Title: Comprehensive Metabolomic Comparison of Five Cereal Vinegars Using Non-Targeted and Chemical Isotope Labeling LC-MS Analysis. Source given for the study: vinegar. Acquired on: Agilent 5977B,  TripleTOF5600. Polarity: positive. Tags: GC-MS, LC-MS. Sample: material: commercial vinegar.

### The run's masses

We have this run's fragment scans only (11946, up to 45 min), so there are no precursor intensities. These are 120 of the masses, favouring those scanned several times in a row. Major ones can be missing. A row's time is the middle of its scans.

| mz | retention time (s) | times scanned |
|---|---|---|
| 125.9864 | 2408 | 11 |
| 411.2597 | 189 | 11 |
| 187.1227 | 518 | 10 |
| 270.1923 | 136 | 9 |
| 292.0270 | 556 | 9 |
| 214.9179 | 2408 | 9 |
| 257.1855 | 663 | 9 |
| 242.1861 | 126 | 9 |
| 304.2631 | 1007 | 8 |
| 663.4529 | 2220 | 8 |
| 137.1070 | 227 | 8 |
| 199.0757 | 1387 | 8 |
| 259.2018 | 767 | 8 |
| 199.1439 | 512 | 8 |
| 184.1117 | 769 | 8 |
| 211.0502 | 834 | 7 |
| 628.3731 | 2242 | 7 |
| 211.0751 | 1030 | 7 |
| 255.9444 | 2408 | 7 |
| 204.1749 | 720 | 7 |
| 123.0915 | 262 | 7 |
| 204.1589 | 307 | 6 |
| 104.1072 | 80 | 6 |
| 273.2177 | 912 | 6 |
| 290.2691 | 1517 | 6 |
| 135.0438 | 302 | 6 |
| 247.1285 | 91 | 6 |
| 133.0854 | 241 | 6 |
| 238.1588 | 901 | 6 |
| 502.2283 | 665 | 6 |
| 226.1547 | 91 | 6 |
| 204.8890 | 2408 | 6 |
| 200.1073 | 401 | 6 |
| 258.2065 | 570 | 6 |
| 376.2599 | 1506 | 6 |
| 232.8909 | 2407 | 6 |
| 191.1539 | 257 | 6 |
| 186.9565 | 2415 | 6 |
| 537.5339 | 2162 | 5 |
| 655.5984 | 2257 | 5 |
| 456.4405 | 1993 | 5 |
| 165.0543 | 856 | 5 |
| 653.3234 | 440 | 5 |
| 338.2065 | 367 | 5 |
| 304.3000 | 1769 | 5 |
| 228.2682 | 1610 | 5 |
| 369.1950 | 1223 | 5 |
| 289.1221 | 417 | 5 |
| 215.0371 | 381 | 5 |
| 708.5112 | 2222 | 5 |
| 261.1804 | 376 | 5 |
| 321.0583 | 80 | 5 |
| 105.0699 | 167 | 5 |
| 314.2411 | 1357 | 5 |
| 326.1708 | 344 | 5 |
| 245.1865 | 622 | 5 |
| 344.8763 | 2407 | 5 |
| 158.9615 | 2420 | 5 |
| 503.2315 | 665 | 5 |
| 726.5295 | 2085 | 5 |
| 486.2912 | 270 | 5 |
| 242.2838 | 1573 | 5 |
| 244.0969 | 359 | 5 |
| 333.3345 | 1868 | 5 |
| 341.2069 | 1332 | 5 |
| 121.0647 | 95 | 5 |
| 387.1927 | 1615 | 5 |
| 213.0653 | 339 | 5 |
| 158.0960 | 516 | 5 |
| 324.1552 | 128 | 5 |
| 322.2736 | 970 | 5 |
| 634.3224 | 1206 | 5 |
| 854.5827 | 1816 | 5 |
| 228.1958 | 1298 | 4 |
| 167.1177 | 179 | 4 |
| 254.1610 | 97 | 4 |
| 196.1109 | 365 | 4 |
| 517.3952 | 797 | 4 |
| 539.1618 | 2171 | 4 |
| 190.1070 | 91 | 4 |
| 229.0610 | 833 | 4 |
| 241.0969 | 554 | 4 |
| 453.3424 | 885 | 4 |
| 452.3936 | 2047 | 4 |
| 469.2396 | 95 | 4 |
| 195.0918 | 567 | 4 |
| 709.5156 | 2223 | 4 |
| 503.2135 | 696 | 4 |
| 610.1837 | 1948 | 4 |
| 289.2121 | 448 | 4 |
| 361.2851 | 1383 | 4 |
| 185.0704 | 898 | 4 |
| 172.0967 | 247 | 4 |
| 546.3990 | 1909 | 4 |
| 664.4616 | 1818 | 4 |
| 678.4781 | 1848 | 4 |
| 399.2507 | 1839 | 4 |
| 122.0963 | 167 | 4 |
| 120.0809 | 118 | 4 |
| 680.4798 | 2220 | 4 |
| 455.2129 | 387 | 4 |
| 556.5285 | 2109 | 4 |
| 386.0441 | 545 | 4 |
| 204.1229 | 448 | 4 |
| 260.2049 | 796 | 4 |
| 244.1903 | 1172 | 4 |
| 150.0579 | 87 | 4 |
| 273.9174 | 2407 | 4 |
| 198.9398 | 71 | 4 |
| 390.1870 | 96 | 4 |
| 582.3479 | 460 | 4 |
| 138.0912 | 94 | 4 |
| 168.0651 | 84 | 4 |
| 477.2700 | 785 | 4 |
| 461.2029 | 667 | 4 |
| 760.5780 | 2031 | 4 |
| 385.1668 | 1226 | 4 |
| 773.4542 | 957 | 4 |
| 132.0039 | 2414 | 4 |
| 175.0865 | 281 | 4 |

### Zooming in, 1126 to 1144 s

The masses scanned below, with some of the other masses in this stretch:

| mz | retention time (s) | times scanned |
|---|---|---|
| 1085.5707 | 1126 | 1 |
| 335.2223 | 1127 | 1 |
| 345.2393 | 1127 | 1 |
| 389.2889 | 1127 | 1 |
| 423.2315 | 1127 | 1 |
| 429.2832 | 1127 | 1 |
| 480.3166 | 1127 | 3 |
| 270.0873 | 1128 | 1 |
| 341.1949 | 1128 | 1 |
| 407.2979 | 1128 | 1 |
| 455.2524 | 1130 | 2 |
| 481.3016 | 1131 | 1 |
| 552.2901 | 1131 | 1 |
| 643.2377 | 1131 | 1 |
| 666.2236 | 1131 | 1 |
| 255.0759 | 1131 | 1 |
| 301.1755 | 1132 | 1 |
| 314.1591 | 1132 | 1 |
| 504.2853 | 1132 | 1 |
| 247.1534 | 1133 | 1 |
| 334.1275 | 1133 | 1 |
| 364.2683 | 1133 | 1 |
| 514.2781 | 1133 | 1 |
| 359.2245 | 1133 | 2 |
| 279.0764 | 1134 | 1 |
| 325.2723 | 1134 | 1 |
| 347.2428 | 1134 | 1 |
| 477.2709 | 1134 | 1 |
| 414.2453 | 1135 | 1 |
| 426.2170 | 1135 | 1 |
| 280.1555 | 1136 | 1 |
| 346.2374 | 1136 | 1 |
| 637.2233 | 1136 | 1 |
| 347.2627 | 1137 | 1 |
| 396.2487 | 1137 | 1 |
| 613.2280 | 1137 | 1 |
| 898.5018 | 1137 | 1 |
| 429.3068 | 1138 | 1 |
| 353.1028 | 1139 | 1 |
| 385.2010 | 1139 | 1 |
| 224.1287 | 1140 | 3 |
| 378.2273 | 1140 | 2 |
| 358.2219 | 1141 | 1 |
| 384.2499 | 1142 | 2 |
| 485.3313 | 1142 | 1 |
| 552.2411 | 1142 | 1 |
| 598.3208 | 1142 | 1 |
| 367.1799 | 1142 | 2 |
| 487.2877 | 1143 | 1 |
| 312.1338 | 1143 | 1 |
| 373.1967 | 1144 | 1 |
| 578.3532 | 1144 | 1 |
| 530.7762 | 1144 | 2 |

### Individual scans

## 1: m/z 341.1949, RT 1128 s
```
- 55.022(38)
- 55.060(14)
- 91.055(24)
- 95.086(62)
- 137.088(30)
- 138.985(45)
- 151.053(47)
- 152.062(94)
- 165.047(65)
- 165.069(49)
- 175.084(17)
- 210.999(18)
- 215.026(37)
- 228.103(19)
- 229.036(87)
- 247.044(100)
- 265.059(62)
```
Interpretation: Fragments with one fitting formula: 95.086 C7H11+, 91.055 C7H7+. No confident formula. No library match.

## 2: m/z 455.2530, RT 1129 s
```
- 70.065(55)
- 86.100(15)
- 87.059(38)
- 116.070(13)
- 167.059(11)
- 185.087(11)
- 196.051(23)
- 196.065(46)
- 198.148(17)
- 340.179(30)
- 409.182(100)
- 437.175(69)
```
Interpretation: Fragments with one fitting formula: 116.070 C5H10NO2+, 70.065 C4H8N+. No confident formula. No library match.

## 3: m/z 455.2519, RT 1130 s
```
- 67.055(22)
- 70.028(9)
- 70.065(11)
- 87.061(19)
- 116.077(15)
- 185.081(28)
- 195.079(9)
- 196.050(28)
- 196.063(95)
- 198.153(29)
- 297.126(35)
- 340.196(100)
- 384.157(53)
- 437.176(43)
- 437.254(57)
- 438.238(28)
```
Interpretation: Fragments with one fitting formula: 70.065 C4H8N+, 70.028 C3H4NO+, 67.055 C5H7+. No confident formula. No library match.

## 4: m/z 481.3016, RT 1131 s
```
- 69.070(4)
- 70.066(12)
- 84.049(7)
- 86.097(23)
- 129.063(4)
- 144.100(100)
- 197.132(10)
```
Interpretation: Best ion formula, uncertain: C24H41N4O6+. Confidence 0.64.
Peak assignments:
- 197.132 C15H17+
- 86.097 C5H12N+
- 70.066 C4H8N+
- 69.070 C5H9+

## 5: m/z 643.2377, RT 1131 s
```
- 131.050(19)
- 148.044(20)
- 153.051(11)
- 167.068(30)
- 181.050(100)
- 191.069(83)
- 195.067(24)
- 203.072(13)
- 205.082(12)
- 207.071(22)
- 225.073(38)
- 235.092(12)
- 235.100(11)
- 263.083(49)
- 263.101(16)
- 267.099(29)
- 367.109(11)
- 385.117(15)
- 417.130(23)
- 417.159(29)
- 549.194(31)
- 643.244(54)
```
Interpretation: The ion is C33H39O13+. A better scan would help confirm this.

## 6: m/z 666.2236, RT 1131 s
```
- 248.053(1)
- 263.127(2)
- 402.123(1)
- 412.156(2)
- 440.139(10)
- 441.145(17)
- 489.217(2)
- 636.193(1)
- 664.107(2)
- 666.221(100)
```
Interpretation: Candidate ion formulas, none certain: C27H40NO18+ 0.19. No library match.

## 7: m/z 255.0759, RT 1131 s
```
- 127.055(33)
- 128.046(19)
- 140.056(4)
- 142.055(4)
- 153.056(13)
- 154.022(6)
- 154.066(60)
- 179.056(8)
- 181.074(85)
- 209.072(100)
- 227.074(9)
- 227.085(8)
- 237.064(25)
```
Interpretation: Likely formula C14H10N2O3 ([M+H]+, ion C14H11N2O3+). Confidence 0.96.
Chance of each structure for C14H10N2O3 [M+H]+:
- 16% 4-oxo-7-pyrrol-1-yl-1H-quinoline-3-carboxylic acid, O=C(O)c1c[nH]c2cc(-n3cccc3)ccc2c1=O
- 13% 4-oxo-2-(1H-pyrrol-2-yl)-3H-quinoline-3-carboxylic acid, O=C(O)C1C(=O)c2ccccc2N=C1c1ccc[nH]1
- 5% 1-oxo-4-(1H-pyrrol-2-yl)-2H-isoquinoline-3-carboxylic acid, O=C(O)c1[nH]c(=O)c2ccccc2c1-c1ccc[nH]1
- 4% 2-oxo-7-pyrrol-1-yl-1H-quinoline-3-carboxylic acid, O=C(O)c1cc2ccc(-n3cccc3)cc2[nH]c1=O
- 3% O=C1Nc2ccccc2C1=Cc1cc(C(=O)O)c[nH]1
- 59% other
Peak assignments:
- 209.072 C13H9N2O+
- 154.066 C11H8N+
- 127.055 C10H7+

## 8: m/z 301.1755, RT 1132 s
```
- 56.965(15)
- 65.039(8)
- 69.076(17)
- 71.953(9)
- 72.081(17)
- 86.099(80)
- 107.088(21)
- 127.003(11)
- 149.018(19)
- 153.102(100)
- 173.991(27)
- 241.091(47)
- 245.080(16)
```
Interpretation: Fragments with one fitting formula: 127.003 C5H3O4+, 72.081 C4H10N+, 65.039 C5H5+. No confident formula. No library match.

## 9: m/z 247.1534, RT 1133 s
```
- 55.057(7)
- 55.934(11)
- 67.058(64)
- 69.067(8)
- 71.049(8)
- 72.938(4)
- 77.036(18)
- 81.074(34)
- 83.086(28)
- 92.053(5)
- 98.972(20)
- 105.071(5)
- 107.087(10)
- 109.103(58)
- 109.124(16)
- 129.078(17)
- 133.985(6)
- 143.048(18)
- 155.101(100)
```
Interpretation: Fragments with one fitting formula: 109.103 C8H13+, 107.087 C8H11+, 83.086 C6H11+. No confident formula. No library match.

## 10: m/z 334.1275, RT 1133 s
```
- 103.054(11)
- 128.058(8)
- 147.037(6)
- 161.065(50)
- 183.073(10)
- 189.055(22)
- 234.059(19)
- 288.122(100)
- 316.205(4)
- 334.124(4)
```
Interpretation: Likely formula C17H19NO6 ([M+H]+, ion C17H20NO6+). Confidence 0.82.
Chance of each structure for C17H19NO6 [M+H]+:
- 10% COc1ccc2c(CC(=O)N3CC(C)OC(C(=O)O)C3)coc2c1
- 90% other
Peak assignments:
- 288.122 C16H18NO4+
- 189.055 C11H9O3+
- 103.054 C8H7+

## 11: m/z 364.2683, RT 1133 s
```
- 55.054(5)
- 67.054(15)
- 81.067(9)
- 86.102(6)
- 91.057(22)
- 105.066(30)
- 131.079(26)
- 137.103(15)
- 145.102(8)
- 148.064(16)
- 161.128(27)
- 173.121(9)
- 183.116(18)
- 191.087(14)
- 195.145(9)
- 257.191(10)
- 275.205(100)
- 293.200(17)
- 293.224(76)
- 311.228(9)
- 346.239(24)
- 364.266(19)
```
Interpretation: Best ion formula, uncertain: C18H38NO6+. Some main peaks are unassigned, so the spectrum may be mixed.

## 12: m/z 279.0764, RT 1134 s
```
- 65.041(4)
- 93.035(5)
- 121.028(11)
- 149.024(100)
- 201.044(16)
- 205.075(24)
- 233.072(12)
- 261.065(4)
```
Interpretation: Precursor loses CH2O2 to 233.072. Fragments with one fitting formula: 93.035 C6H5O+. No confident formula. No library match.

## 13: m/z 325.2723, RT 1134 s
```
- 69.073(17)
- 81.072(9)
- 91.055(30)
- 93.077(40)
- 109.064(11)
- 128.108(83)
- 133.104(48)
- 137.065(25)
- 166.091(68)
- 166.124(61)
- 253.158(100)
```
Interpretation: Fragments with one fitting formula: 91.055 C7H7+. No confident formula. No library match.

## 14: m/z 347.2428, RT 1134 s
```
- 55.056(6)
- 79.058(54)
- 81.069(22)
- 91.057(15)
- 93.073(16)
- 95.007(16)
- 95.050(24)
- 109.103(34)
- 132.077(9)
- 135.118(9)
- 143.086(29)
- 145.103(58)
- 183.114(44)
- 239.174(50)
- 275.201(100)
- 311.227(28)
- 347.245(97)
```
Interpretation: Likely formula C18H34O6 ([M+H]+, ion C18H35O6+). A better scan would help confirm this. Confidence 0.79.
Chance of each structure for C18H34O6 [M+H]+:
- 31% Phloionic acid, O=C(O)CCCCCCCC(O)C(O)CCCCCCCC(=O)O
- 7% CCCCCC(O)C(O)C1OC1C(O)CCCCCCCC(=O)O
- 4% 6,9-dihydroxy-3,3,12,12-tetramethyltetradecanedioic acid, CC(C)(CCC(O)CCC(O)CCC(C)(C)CC(=O)O)CC(=O)O
- 58% other
Peak assignments:
- 347.245 C18H35O6+ (precursor)
- 275.201 C18H27O2+
- 145.103 C11H13+
- 143.086 C11H11+
- 135.118 C10H15+
- 109.103 C8H13+
- 95.050 C6H7O+
- 81.069 C6H9+

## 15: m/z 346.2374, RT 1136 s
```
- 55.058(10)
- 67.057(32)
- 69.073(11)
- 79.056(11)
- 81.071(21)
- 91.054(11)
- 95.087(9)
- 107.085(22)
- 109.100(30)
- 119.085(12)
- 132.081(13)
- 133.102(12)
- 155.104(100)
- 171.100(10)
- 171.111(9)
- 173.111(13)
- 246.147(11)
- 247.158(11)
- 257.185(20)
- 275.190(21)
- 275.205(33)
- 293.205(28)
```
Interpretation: Best ion formula, uncertain: C21H32NO3+. Some main peaks are unassigned, so the spectrum may be mixed.

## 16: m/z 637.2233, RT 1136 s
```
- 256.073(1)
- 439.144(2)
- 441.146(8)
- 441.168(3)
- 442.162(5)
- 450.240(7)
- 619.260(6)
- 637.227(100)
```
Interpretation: Best ion formula, uncertain: C32H38NaO12+. Confidence 0.56.
Chance of each structure for C32H38O12 [M+Na]+:
- 43% buddlenol C, COc1cc(C(O)C(CO)Oc2c(OC)cc(C3OCC4C(c5cc(OC)c(O)c(OC)c5)OCC34)cc2OC)ccc1O
- 57% other
Peak assignments:
- 637.227 C32H38NaO12+ (precursor)
- 441.168 C26H26NaO5+

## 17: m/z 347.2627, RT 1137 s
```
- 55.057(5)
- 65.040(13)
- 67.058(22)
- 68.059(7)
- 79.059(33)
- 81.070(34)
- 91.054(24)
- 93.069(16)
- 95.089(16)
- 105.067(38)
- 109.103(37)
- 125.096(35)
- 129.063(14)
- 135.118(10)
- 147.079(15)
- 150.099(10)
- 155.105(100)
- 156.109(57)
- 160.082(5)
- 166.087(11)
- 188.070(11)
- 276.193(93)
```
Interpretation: Best ion formula, uncertain: C18H36NO5+. The selected precursor is its M+1 isotope peak.

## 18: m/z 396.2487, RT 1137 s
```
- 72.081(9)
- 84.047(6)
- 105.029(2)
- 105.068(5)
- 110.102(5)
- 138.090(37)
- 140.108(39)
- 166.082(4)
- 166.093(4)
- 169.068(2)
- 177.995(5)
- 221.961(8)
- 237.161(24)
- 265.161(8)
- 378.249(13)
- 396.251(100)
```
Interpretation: Fragments with one fitting formula: 140.108 C8H14NO+, 72.081 C4H10N+. No confident formula. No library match.

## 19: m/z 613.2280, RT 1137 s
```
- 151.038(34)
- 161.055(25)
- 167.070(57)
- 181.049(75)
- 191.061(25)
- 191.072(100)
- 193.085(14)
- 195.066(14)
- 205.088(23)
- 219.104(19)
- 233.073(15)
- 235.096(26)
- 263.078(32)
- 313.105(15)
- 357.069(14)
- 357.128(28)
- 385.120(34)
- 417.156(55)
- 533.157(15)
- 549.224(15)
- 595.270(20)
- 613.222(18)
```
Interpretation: Best ion formula, uncertain: C32H37O12+. Confidence 0.57. Class: Furanoid lignans.
Peak assignments:
- 417.156 C22H25O8+
- 263.078 C10H15O8+
- 235.096 C13H15O4+
- 195.066 C10H11O4+
- 193.085 C11H13O3+
- 191.072 C11H11O3+
- 181.049 C9H9O4+
- 167.070 C9H11O3+

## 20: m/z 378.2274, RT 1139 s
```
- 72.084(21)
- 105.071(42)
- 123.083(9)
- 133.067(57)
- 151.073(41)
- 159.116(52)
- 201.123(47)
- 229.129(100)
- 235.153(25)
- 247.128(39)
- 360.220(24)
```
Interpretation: Best ion formula, uncertain: C21H32NO5+.

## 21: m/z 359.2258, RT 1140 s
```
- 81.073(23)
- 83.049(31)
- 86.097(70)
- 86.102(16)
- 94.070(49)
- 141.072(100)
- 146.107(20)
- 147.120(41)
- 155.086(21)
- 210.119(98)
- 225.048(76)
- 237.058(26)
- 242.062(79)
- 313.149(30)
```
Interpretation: Fragments with one fitting formula: 155.086 C12H11+, 86.097 C5H12N+. No confident formula. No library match.

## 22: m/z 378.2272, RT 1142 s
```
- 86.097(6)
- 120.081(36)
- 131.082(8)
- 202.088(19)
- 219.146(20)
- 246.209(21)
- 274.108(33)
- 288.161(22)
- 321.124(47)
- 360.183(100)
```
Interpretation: Fragments with one fitting formula: 131.082 C5H11N2O2+, 120.081 C8H10N+, 86.097 C5H12N+. No confident formula. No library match.

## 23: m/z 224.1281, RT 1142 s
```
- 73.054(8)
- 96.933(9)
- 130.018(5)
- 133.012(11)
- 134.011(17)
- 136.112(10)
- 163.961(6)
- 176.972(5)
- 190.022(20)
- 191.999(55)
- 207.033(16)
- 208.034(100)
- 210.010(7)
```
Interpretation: Best ion formula, uncertain: C12H18NO3+. The call may need more than this one scan. Some main peaks are unassigned, so the spectrum may be mixed.

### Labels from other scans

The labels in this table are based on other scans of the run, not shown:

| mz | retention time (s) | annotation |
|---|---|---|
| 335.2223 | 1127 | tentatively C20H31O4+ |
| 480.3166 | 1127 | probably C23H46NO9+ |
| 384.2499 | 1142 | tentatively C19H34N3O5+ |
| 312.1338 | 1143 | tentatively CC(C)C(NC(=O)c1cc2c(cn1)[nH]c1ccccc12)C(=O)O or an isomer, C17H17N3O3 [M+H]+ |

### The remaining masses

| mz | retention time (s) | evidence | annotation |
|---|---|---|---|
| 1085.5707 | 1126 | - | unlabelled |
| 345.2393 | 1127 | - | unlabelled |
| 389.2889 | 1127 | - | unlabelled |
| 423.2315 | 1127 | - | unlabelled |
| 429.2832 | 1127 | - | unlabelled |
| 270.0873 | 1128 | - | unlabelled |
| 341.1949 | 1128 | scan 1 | unlabelled |
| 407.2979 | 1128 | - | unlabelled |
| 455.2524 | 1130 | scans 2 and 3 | unlabelled |
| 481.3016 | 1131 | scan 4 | tentatively C24H41N4O6+ |
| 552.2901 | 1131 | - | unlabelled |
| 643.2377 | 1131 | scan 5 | probably C33H39O13+ |
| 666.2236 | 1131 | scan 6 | unlabelled |
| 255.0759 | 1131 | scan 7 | probably C14H10N2O3 [M+H]+ |
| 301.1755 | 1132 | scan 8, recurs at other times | unlabelled (perhaps background, or a peak's tail) |
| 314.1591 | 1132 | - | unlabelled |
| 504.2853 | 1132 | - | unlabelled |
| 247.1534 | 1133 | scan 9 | unlabelled |
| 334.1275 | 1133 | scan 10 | probably C17H19NO6 [M+H]+ |
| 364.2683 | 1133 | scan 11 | tentatively C18H38NO6+ (the spectrum may be mixed) |
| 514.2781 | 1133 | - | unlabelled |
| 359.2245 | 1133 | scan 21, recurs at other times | unlabelled (perhaps background, or a peak's tail) |
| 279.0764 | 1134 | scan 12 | unlabelled |
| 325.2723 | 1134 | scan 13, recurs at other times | unlabelled (perhaps background, or a peak's tail) |
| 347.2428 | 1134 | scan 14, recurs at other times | probably C18H34O6 [M+H]+ (perhaps background, or a peak's tail) |
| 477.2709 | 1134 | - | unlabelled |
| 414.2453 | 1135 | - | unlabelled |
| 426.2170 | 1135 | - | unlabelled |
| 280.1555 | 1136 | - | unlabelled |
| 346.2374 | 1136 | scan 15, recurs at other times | tentatively C21H32NO3+ (the spectrum may be mixed) (perhaps background, or a peak's tail) |
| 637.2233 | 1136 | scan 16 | tentatively C32H38NaO12+ |
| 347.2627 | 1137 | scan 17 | perhaps an isotope peak of C18H36NO5+ |
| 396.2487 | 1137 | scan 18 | unlabelled |
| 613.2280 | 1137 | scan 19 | tentatively C32H37O12+ |
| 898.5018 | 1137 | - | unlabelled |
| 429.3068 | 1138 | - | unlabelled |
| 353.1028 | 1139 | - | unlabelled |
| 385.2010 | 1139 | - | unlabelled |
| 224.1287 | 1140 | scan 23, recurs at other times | tentatively C12H18NO3+ (the spectrum may be mixed) (perhaps background, or a peak's tail) |
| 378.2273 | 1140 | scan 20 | tentatively C21H32NO5+ |
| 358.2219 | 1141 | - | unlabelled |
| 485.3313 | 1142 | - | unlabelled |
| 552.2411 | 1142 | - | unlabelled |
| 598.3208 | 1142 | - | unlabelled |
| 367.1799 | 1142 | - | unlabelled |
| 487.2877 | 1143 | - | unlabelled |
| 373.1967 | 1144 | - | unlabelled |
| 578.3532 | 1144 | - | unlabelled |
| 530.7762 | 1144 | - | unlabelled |